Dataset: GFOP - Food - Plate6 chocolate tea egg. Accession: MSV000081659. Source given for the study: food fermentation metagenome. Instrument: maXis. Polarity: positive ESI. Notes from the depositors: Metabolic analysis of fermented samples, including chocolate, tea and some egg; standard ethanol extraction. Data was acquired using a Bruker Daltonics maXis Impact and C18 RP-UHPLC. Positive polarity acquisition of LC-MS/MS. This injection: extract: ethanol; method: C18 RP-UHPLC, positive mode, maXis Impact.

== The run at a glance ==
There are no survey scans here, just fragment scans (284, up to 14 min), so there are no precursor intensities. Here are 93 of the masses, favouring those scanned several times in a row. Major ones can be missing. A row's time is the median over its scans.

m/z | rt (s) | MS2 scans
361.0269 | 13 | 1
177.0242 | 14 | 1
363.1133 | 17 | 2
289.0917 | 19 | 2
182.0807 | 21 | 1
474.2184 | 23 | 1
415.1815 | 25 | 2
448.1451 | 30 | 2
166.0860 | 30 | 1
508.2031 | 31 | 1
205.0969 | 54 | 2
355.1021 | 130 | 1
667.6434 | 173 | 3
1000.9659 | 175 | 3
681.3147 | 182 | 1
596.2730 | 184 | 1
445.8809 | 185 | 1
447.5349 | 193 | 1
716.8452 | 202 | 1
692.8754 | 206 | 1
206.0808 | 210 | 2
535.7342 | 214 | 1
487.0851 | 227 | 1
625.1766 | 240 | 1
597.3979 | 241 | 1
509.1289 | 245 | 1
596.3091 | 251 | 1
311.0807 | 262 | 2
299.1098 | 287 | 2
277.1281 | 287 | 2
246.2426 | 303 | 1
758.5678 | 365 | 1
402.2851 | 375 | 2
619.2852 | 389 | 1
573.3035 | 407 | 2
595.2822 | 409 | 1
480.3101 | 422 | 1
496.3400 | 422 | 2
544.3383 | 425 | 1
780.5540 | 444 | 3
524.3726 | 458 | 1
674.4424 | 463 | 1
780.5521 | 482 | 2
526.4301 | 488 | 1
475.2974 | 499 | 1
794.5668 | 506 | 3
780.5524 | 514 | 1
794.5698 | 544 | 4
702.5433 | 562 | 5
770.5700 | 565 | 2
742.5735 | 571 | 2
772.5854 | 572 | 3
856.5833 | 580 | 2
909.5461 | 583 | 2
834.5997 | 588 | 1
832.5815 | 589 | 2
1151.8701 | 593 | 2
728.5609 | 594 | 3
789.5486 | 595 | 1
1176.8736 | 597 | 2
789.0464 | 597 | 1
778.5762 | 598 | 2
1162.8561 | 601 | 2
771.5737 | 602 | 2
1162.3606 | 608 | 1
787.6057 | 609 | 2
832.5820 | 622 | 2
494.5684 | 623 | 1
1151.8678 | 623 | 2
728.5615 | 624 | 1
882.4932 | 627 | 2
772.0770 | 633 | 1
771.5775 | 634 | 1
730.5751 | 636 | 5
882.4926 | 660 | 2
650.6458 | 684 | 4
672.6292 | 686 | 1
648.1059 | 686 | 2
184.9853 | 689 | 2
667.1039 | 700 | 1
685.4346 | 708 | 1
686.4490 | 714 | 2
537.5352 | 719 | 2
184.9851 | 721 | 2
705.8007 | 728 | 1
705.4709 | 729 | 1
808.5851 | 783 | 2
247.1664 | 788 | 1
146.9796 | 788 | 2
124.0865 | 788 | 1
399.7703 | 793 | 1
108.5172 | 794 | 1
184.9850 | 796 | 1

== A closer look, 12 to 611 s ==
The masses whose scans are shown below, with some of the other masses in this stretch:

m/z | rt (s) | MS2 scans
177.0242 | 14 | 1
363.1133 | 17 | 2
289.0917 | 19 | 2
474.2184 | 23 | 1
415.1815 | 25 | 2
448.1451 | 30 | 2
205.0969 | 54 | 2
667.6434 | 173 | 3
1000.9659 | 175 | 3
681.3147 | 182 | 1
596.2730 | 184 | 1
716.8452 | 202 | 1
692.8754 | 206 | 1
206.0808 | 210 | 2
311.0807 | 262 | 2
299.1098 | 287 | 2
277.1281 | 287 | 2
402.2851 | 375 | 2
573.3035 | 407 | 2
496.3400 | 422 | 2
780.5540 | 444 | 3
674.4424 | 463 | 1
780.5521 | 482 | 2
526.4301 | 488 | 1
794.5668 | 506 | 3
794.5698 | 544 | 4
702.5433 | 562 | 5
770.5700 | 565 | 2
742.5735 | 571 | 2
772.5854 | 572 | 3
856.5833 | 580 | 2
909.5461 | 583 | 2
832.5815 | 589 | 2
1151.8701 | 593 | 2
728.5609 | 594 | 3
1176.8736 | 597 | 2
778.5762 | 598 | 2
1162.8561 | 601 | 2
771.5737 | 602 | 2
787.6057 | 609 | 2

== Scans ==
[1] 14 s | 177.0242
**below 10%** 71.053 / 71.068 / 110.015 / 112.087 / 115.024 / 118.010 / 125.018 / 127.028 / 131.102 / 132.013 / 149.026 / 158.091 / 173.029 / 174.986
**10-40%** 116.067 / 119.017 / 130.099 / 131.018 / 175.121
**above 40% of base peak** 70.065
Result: Neutral losses: CH2O2 to 131.018.

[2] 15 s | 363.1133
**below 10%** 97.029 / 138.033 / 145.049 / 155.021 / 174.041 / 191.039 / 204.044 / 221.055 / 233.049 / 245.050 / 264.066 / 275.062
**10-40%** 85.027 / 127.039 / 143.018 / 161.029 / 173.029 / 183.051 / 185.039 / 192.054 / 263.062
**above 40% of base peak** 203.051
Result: Small ions: 127.039 C6H7O3+, 85.027 C4H5O2+.

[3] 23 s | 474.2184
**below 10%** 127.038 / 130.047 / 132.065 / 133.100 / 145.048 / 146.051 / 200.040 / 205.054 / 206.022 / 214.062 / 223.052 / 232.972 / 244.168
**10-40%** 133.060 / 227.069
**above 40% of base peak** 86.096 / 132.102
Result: Small ions: 133.100 C10H13+, 132.102 C6H14NO2+, 86.096 C5H12N+.

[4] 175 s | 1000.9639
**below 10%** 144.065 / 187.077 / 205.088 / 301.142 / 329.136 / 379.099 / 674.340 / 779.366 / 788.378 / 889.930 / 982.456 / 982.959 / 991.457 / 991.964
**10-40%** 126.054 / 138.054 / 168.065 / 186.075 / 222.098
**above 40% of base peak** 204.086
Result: Small ions: 168.065 C8H10NO3+, 144.065 C6H10NO3+, 126.054 C6H8NO2+.

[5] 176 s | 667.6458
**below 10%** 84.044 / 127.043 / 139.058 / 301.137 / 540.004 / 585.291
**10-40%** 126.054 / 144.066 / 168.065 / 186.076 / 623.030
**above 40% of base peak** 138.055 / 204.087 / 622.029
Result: Small ions: 138.055 C7H8NO2+, 84.044 C4H6NO+.

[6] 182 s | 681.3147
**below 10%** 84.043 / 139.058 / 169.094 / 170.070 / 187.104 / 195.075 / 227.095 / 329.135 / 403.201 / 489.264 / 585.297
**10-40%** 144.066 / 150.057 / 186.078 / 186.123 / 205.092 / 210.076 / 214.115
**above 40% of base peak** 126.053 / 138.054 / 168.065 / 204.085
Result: Small ions: 168.065 C8H10NO3+, 84.043 C4H6NO+.

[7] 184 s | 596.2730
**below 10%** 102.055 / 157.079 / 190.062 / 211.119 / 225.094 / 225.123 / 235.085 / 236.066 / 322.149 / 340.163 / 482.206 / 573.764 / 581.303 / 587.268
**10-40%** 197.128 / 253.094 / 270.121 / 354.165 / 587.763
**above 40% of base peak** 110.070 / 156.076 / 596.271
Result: Small ions: 110.070 C5H8N3+, 102.055 C4H8NO2+.

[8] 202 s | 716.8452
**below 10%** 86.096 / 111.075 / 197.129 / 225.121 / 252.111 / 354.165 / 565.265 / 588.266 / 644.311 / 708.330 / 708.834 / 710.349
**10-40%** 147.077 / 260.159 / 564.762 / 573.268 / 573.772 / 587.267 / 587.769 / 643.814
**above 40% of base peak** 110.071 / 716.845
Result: Small ions: 86.096 C5H12N+.

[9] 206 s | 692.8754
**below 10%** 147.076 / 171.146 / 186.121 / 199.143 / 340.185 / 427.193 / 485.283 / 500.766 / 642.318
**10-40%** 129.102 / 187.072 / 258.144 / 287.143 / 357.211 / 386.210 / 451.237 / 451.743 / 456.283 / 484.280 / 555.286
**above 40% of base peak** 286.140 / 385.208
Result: Small ions: 147.076 C5H11N2O3+, 129.102 C6H13N2O+.

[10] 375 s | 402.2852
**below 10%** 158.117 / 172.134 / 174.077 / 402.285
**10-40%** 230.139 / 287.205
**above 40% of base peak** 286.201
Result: [M+H]+ of C21H39NO6; best candidate, uncertain: butyl 3-[bis(3-butoxy-3-oxopropyl)amino]propanoate, CCCCOC(=O)CCN(CCC(=O)OCCCC)CCC(=O)OCCCC.
Candidates for C21H39NO6 [M+H]+, with the chance of each:
- 0.54 butyl 3-[bis(3-butoxy-3-oxopropyl)amino]propanoate, CCCCOC(=O)CCN(CCC(=O)OCCCC)CCC(=O)OCCCC
- 0.09 CC(C)COC(=O)CCN(CCC(=O)OCC(C)C)CCC(=O)OCC(C)C
- 0.37 other
Peaks:
- 158.117 C8H16NO2+
- 286.201 C15H28NO4+
- 402.285 precursor

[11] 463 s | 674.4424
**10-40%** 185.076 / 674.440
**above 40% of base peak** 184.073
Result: Tentative composition C35H65NO9P+. Likely class: Glycerophospholipids.
Peaks:
- 184.073 C5H15NO4P+
- 674.440 precursor

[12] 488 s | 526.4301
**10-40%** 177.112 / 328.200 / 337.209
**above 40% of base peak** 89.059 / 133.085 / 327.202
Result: Tentative composition C27H60NO8+. This spectrum alone may not be enough to confirm it.
Candidates for C27H56O8 [M+NH4]+, with the chance of each:
- 0.10 CCCCCCCCCCCCCOCCOCCOCCOCCOCCOCCOCCO
- 0.07 CC(C)CCCCCCCCCCOCCOCCOCCOCCOCCOCCOCCO
- 0.83 other

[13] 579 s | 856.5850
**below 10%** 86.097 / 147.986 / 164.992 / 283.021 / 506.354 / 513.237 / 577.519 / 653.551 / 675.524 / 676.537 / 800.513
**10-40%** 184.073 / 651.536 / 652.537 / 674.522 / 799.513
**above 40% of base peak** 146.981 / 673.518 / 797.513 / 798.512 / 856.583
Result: Tentatively the lipid PC 40:6 (C48H84NO8P, [M+Na]+).
Peaks:
- 146.981 C2H5NaO4P+
- 164.992 C2H7NaO5P+
- 506.354 C24H54NNaO6P+
- 673.518 C45H69O4+
- 798.512 C45H76NaO8P+•
- 856.583 precursor

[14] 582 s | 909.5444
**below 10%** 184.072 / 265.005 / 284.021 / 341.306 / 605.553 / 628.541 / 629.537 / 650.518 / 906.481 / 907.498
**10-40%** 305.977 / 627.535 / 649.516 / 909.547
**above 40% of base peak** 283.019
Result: Tentatively the lipid PI 38:4 (C47H83O13P, [M+Na]+).

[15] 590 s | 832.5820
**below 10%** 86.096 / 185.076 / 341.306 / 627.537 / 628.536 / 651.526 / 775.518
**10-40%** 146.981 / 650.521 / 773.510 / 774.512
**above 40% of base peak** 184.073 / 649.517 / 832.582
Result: Tentative composition C46H84NNaO8P+. Likely class: Glycerophospholipids.
Peaks:
- 146.981 C2H5NaO4P+
- 649.517 C43H69O4+
- 775.518 C43H77NaO8P+
- 832.582 precursor

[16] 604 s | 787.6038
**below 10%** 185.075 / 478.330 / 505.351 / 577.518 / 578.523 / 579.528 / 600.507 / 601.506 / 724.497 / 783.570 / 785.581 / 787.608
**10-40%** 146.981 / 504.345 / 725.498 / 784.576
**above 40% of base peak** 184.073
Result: Composition C44H85NO8P+; not identified further. Likely class: Glycerophospholipids. What was isolated is the M+1 isotope of that ion.

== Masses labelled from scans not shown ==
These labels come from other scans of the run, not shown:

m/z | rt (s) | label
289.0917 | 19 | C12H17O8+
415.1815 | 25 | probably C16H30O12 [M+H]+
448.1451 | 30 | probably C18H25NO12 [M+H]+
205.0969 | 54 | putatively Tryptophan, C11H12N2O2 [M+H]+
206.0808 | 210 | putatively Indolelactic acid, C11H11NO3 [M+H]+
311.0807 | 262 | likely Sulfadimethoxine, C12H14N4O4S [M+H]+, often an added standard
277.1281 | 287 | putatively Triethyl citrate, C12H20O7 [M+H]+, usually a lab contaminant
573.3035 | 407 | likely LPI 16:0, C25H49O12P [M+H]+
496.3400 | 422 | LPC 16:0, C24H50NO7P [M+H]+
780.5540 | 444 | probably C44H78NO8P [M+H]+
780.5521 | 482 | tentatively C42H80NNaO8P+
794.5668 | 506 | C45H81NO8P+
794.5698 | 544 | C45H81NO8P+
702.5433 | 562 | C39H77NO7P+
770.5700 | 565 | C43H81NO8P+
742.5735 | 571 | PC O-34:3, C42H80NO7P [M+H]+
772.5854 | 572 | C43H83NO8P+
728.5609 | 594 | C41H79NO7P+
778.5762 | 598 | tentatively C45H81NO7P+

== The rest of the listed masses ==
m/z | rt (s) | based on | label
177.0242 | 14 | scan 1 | no label
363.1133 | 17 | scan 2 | no label
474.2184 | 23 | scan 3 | no label
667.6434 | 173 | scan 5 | no label
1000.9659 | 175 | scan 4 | no label
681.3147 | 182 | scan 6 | no label
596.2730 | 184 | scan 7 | no label
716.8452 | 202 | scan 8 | no label
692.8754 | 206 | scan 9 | no label
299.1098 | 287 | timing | probably [M+Na]+ of the molecule that gives 277.1281 (putatively Triethyl citrate), usually a lab contaminant
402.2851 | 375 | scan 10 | tentatively butyl 3-[bis(3-butoxy-3-oxopropyl)amino]propanoate, C21H39NO6 [M+H]+, usually a lab contaminant
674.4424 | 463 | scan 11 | tentatively C35H65NO9P+
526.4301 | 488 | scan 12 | tentatively C27H60NO8+
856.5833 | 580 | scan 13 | tentatively PC 40:6, C48H84NO8P [M+Na]+
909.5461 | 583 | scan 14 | tentatively PI 38:4, C47H83O13P [M+Na]+
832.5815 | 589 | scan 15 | tentatively C46H84NNaO8P+
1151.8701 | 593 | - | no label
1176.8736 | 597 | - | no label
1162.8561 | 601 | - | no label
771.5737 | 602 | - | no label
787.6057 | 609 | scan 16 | perhaps an isotope peak of C44H85NO8P+

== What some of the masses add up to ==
- At 287 s, 2 masses probably come from one molecule, putatively Triethyl citrate (C12H20O7), usually a lab contaminant: 277.1281 [M+H]+ and 299.1098 [M+Na]+.